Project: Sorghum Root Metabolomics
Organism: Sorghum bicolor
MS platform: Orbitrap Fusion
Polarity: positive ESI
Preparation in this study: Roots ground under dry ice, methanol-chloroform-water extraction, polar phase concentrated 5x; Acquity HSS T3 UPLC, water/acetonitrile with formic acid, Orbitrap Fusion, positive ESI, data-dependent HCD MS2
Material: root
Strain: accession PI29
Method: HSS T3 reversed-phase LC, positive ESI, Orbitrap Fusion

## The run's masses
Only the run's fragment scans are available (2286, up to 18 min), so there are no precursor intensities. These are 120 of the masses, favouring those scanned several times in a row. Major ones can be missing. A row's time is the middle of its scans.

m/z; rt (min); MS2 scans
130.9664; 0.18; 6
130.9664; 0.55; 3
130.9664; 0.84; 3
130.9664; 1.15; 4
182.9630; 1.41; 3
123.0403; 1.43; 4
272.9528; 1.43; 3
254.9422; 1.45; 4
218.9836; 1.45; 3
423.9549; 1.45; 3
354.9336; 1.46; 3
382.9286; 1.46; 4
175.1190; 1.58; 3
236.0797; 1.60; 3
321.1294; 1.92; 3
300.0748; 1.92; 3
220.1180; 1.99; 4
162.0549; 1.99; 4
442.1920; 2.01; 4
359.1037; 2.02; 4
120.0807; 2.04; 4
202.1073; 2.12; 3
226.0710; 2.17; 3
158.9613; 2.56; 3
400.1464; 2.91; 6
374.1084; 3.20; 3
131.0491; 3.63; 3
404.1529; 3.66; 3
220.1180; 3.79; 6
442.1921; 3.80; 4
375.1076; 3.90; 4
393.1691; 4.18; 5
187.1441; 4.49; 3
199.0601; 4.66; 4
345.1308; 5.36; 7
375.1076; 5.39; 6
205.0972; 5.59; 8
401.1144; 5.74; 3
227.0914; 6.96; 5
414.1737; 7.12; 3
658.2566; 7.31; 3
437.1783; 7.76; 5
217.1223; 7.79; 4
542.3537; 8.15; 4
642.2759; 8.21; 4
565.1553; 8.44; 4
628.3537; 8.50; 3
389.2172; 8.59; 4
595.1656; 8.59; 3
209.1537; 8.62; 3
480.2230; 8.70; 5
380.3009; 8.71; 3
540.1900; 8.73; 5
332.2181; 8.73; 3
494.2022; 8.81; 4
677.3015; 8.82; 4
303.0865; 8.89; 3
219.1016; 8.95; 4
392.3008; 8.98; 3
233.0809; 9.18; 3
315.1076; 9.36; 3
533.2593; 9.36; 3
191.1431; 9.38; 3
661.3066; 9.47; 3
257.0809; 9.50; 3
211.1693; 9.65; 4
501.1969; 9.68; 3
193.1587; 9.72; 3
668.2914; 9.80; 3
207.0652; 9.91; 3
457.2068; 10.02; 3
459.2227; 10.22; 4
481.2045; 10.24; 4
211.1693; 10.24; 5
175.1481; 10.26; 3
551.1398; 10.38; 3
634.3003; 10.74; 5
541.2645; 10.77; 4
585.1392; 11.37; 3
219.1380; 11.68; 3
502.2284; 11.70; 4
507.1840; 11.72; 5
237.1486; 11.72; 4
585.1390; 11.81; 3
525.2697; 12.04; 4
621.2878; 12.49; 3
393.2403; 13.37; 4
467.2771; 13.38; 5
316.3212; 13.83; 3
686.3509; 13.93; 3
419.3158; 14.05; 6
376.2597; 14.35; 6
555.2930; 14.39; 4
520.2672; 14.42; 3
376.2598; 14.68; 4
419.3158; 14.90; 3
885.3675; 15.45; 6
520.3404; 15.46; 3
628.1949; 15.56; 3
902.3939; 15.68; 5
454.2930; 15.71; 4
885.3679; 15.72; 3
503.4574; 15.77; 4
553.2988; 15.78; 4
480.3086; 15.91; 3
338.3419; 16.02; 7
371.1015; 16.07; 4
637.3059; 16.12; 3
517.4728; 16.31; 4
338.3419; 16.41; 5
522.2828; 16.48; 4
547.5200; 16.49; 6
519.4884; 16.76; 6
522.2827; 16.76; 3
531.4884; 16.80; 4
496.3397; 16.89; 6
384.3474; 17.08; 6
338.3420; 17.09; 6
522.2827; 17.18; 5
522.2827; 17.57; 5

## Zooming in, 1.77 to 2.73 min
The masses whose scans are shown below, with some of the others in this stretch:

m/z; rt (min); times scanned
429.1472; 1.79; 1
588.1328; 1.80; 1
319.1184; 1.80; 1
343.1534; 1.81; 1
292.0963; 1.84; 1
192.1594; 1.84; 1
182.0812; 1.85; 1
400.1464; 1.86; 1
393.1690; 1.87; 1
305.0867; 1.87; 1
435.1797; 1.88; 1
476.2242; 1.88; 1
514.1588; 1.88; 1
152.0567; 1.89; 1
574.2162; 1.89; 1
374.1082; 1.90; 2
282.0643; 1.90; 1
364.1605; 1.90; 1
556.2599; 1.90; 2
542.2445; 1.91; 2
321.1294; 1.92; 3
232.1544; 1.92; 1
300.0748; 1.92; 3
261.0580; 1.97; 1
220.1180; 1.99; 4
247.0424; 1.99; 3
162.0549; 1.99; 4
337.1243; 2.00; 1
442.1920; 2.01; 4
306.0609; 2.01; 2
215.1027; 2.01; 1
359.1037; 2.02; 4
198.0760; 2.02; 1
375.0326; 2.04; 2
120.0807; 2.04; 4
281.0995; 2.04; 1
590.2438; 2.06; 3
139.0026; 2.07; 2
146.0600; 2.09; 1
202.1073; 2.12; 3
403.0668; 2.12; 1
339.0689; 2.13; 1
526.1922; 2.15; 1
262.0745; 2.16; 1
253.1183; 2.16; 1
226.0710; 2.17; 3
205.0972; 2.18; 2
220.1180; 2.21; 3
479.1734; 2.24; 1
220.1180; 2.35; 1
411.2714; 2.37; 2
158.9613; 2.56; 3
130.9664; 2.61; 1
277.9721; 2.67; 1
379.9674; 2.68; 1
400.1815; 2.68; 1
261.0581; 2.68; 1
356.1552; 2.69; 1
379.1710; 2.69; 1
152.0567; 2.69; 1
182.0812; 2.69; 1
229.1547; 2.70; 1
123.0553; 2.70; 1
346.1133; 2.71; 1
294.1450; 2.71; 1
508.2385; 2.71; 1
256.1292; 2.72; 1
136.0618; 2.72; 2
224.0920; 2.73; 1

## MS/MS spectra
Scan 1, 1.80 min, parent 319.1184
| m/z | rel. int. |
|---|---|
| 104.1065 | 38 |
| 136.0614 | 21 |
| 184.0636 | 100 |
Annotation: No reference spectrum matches. No confident formula. Fragments with one fitting formula: 136.0614 C5H6N5+, 104.1065 C5H14NO+.

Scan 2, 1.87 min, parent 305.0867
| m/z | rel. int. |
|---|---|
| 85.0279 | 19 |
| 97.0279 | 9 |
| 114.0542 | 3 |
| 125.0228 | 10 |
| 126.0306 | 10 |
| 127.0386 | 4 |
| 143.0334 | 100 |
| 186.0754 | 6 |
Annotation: C12H17O9+; most likely C12H16O9 as [M+H]+. No structure assigned.
Ranked candidates for C12H16O9 [M+H]+: O=c1cc(COC2OC(CO)C(O)C(O)C2O)occ1O (0.45); O=c1cc(CO)occ1OC1OC(CO)C(O)C(O)C1O (0.04); something else (0.51)

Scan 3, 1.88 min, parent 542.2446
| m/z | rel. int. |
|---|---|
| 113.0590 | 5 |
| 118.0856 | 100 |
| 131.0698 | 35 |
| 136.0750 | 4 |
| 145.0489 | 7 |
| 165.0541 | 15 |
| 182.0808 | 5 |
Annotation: Best ion formula, uncertain: C22H40NO14+.

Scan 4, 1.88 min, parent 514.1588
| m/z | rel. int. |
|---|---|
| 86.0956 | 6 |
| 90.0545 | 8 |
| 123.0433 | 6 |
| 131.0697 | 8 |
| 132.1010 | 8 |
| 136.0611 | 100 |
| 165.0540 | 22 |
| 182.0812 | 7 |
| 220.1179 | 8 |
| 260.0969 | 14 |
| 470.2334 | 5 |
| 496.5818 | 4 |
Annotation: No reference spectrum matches. No confident formula. Fragments with one fitting formula: 136.0611 C5H6N5+, 132.1010 C6H14NO2+, 131.0697 C6H11O3+, 90.0545 C3H8NO2+, 86.0956 C5H12N+.

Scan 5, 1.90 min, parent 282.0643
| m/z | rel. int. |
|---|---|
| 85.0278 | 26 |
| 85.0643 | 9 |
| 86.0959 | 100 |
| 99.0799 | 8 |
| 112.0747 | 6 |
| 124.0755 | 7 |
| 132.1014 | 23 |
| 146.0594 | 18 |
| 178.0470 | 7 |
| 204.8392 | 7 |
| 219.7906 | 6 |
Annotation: Composition C9H16NO7S+; not identified further. This ion alone may not settle the call.

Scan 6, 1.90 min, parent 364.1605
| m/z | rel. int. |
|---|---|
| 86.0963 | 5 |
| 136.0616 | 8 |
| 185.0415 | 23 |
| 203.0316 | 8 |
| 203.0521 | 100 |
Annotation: Best ion formula, uncertain: C15H26NO9+. This ion alone may not settle the call. Much of the strong signal is not assigned to this ion.

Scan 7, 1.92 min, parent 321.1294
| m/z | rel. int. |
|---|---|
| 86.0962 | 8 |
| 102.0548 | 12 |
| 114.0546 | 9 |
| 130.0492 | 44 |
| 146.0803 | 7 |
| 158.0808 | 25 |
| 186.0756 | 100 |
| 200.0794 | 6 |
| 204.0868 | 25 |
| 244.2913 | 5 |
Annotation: C12H21N2O8+; most likely C12H20N2O8 as [M+H]+. No structure assigned. Class: Carboxylic acids and derivatives.

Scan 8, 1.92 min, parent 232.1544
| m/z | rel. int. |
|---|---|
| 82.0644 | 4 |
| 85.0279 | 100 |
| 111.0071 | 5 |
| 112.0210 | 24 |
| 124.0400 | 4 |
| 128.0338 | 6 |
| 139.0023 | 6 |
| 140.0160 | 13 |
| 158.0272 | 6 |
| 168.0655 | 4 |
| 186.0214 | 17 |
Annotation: Composition C11H22NO4+; not identified further.

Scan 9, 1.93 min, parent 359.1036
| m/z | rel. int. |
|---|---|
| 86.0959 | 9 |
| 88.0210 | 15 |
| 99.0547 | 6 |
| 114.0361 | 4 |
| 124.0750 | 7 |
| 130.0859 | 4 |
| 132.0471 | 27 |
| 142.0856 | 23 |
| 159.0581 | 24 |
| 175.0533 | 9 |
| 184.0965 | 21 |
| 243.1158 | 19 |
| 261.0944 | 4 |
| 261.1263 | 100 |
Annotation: Tentatively Phosphopantetheine, CC(C)(COP(=O)(O)O)C(O)C(=O)NCCC(=O)NCCS (C11H23N2O7PS, [M+H]+). Class: Organic phosphoric acids and derivatives.
Ranked candidates for C11H23N2O7PS [M+H]+: Phosphopantetheine, CC(C)(COP(=O)(O)O)C(O)C(=O)NCCC(=O)NCCS (0.68); something else (0.32)

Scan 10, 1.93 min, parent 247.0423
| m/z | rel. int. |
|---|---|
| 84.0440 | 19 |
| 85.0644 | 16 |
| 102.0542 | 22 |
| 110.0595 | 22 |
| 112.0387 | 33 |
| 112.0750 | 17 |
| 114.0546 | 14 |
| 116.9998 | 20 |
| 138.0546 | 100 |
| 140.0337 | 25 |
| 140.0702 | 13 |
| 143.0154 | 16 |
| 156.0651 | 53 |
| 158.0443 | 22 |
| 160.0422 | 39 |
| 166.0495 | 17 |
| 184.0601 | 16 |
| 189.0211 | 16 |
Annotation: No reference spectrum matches. No confident formula. Fragments with one fitting formula: 140.0337 C6H6NO3+, 112.0387 C5H6NO2+, 84.0440 C4H6NO+.

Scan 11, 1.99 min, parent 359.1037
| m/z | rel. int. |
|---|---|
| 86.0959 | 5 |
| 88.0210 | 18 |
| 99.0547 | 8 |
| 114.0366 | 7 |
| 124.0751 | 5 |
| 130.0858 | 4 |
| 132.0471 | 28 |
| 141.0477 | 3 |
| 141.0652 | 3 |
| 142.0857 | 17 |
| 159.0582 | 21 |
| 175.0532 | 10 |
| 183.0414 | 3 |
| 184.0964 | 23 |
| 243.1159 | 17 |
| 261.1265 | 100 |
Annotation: [M+H]+ of C11H23N2O7PS, probably Phosphopantetheine, CC(C)(COP(=O)(O)O)C(O)C(=O)NCCC(=O)NCCS.
Ranked candidates for C11H23N2O7PS [M+H]+: Phosphopantetheine, CC(C)(COP(=O)(O)O)C(O)C(=O)NCCC(=O)NCCS (0.79); something else (0.21)

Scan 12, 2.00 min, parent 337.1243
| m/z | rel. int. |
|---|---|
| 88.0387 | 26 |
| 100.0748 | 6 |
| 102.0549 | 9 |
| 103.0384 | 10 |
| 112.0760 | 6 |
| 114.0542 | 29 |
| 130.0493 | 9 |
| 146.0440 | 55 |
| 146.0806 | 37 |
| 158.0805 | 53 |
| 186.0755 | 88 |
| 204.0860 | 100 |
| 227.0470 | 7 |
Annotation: C12H21N2O9+; most likely C12H20N2O9 as [M+H]+. No structure assigned. Class: Carboxylic acids and derivatives.
Ranked candidates for C12H20N2O9 [M+H]+: O=C(O)CN(CCC(NCCC(O)C(=O)O)C(=O)O)CC(=O)O (in silico) (0.07); O=C(O)CN(CC(=O)O)CC(CCO)N(CC(=O)O)CC(=O)O (0.04); O=C(O)CN(CCC(O)CN(CC(=O)O)CC(=O)O)CC(=O)O (in silico) (0.03); O=C(O)CC(NCCC(NCCC(O)C(=O)O)C(=O)O)C(=O)O (in silico) (0.03); something else (0.83)

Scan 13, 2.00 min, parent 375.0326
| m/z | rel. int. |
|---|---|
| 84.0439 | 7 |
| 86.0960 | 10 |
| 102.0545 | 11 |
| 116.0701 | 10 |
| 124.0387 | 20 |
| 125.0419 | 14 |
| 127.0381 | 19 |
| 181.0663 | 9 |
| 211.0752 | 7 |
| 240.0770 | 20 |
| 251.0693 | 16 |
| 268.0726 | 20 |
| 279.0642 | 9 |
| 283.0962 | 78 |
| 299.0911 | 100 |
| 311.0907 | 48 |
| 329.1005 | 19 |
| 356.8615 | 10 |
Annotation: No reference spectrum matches. No confident formula. Fragments with one fitting formula: 127.0381 C6H7O3+, 124.0387 C6H6NO2+, 116.0701 C5H10NO2+, 102.0545 C4H8NO2+, 86.0960 C5H12N+.

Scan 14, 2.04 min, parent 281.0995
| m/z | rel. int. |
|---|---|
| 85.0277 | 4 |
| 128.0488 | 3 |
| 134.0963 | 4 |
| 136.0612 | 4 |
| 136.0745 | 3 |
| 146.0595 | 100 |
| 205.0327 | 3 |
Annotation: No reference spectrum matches. No confident formula.

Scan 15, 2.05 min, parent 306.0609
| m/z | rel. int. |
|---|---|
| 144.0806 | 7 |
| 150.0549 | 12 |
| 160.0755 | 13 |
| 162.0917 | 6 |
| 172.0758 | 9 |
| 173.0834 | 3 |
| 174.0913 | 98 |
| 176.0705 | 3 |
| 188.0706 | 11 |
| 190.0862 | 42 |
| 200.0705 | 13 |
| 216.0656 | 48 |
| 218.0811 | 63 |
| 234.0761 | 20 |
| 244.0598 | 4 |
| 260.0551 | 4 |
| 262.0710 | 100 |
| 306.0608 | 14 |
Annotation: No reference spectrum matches. No confident formula. Mass differences fit CO2 to 262.0710. Fragments with one fitting formula: 144.0806 C10H10N+.

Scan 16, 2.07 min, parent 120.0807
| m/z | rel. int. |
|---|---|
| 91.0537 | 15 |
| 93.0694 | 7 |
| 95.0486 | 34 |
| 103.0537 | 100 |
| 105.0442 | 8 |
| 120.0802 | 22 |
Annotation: Composition C8H10N+; not identified further.

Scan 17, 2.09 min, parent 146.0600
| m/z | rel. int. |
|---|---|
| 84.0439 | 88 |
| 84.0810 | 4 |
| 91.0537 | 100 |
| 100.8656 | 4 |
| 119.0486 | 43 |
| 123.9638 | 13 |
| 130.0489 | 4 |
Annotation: Composition C9H8NO+; not identified further.

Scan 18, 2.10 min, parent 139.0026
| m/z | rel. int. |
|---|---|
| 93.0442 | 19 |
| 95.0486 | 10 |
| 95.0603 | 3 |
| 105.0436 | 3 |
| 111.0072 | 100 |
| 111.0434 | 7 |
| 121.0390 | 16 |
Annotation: Composition C6H3O4+; not identified further.

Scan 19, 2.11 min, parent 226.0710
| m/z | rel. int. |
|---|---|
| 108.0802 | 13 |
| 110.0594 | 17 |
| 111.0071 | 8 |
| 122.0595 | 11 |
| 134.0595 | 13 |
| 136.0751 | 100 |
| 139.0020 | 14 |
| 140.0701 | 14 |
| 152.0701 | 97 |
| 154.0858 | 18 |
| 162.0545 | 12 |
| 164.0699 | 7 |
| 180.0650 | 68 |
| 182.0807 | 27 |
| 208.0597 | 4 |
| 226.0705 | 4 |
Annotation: C10H12NO5+; most likely C10H11NO5 as [M+H]+. No structure assigned.

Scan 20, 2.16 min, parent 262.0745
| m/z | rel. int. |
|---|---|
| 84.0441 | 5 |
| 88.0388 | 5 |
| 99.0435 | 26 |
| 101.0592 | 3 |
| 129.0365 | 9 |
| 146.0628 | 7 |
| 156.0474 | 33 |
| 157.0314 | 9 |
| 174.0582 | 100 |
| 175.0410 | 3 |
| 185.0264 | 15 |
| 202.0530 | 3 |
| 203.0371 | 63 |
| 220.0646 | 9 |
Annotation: C10H16NO5S+; most likely C10H15NO5S as [M+H]+. No structure assigned. Class: Carboxylic acids and derivatives.

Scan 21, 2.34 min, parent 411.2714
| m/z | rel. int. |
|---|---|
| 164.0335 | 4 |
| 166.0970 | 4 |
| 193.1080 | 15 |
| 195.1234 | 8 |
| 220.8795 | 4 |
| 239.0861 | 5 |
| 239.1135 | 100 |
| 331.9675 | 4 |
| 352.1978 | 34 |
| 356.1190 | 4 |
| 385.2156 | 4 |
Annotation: Best ion formula, uncertain: C19H35N6O4+.

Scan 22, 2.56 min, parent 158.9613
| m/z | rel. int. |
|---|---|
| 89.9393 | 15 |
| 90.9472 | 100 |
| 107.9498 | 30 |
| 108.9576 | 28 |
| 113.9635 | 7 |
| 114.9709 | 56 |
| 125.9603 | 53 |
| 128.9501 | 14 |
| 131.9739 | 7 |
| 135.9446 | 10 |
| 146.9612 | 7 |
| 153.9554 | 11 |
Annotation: Likely salt cluster ion.

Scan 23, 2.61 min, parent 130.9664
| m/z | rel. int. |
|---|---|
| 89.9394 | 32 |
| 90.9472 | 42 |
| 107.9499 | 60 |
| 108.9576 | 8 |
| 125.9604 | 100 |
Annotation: Likely inorganic or metal-containing ion.

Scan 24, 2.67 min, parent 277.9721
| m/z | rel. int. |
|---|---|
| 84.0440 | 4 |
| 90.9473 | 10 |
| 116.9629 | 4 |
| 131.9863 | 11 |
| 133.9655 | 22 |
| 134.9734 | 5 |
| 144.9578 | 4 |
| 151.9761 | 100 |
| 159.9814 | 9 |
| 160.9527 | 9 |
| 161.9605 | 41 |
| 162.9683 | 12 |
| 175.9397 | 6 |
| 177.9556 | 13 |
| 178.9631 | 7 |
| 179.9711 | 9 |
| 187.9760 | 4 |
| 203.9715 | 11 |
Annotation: Likely inorganic or metal-containing ion.

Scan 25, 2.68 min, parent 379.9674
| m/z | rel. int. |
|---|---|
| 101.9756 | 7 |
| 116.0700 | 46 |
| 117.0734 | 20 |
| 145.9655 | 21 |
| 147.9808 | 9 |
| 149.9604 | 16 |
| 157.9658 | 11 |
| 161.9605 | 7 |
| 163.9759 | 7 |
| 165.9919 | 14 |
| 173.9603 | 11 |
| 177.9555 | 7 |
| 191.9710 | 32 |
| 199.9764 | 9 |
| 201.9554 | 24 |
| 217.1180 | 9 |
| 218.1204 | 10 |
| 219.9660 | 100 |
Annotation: Likely inorganic or metal-containing ion.

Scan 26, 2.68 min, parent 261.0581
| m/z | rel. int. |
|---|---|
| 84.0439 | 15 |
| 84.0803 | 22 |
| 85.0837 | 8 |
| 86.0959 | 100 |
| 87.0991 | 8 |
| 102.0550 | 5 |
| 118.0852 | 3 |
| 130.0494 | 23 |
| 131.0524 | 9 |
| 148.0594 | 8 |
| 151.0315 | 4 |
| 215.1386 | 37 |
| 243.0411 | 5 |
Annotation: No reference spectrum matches. No confident formula. Fragments with one fitting formula: 130.0494 C5H8NO3+, 84.0439 C4H6NO+.

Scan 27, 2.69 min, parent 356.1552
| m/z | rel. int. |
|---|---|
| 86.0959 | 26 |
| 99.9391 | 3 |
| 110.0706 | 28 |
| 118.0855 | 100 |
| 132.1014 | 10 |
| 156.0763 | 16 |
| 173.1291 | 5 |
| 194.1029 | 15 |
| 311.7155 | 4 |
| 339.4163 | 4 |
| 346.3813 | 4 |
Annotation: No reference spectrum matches. No confident formula. Fragments with one fitting formula: 156.0763 C6H10N3O2+, 132.1014 C6H14NO2+, 118.0855 C5H12NO2+, 110.0706 C5H8N3+, 86.0959 C5H12N+.

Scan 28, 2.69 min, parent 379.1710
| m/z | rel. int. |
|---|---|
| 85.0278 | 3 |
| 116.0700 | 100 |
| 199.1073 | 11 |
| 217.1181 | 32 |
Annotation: C15H27N2O9+; most likely C15H26N2O9 as [M+H]+. No structure assigned.

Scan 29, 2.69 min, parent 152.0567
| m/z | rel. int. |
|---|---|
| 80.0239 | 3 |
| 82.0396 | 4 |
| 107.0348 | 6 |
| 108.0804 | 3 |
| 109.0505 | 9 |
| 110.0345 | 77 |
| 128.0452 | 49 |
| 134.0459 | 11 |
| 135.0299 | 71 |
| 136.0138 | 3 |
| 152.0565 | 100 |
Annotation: Neutral formula C5H5N5O ([M+H]+); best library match guanine, SMILES c1(N)nc(=O)c2[nH]cnc2[nH]1. Class: Organoheterocyclic compounds > Imidazopyrimidines.

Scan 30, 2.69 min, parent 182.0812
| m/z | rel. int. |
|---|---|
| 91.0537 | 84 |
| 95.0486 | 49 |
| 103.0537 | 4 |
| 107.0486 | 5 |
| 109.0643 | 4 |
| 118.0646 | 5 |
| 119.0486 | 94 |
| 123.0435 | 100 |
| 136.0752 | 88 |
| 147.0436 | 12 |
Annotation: Level 2: Tyrosine | C9H11NO3 | [M+H]+ | NC(Cc1ccc(O)cc1)C(=O)O. Class: Carboxylic acids and derivatives.

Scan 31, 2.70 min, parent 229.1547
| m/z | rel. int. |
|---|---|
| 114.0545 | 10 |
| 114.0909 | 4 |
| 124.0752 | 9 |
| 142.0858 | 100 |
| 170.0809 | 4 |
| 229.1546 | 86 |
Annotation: Composition C11H21N2O3+; not identified further.
Ranked candidates: Tmap, CC(C(=O)N1CCCC1C(=O)[O-])[N+](C)(C)C as [M]+ (0.56); C[N+](C)(C)CCC(=O)N1CCCC1C(=O)O as [M]+ (in silico) (0.03); something else (0.41)

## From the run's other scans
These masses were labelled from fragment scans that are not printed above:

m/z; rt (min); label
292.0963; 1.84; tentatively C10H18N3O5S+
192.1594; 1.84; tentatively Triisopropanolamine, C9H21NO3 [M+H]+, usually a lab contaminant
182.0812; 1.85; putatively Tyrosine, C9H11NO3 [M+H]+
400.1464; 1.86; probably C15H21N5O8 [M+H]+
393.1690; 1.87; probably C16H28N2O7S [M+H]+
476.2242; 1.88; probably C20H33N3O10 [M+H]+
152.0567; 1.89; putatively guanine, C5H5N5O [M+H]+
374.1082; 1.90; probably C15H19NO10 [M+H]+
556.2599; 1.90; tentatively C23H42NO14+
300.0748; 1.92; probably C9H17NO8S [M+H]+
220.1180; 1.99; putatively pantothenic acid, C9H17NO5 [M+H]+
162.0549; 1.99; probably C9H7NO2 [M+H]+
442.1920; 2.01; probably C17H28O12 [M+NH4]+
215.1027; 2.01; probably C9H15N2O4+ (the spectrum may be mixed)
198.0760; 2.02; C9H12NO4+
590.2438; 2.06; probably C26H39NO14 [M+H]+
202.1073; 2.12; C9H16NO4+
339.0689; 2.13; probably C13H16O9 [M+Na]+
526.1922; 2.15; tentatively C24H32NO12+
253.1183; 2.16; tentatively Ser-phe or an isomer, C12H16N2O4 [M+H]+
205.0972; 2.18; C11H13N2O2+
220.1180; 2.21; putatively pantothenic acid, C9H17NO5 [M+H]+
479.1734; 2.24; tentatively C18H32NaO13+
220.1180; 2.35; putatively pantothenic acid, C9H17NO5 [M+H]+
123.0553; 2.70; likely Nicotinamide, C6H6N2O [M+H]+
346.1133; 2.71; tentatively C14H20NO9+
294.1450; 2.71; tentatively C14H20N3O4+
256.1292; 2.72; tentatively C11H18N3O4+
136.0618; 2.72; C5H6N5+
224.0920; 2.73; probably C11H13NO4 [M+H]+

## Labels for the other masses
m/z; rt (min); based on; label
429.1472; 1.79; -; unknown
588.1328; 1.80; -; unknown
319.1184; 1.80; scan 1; unknown
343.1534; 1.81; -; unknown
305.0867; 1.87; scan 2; probably C12H16O9 [M+H]+
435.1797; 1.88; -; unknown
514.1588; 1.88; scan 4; unknown
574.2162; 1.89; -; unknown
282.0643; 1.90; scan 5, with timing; probably [M+H-H2O]+ of the molecule that gives 300.0748 (C9H17NO8S)
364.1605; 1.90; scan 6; tentatively C15H26NO9+ (the spectrum may be mixed)
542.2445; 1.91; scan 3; tentatively C22H40NO14+
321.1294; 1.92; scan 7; probably C12H20N2O8 [M+H]+
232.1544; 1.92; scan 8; C11H22NO4+
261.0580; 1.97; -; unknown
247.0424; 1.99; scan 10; unknown
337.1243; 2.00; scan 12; probably C12H20N2O9 [M+H]+
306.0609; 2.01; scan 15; unknown
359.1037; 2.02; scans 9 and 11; likely Phosphopantetheine, C11H23N2O7PS [M+H]+
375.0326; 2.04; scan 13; unknown
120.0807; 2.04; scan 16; C8H10N+
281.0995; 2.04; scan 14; unknown
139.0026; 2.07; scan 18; C6H3O4+
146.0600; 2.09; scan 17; C9H8NO+
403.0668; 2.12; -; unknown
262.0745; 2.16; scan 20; probably C10H15NO5S [M+H]+
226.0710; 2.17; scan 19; probably C10H11NO5 [M+H]+
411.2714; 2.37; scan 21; tentatively C19H35N6O4+
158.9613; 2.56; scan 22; probably a salt cluster ion
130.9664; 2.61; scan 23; probably an inorganic or metal-containing ion
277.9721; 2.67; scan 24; probably an inorganic or metal-containing ion
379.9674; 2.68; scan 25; probably an inorganic or metal-containing ion
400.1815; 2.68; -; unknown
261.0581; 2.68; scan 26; unknown
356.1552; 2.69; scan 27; unknown
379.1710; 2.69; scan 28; probably C15H26N2O9 [M+H]+
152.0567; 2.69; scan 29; putatively guanine, C5H5N5O [M+H]+
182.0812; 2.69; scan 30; putatively Tyrosine, C9H11NO3 [M+H]+
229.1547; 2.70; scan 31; C11H21N2O3+
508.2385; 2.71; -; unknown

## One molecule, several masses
- At 1.92 min, 2 masses probably come from one molecule, C9H17NO8S: 300.0748 [M+H]+ and 282.0643 [M+H-H2O]+.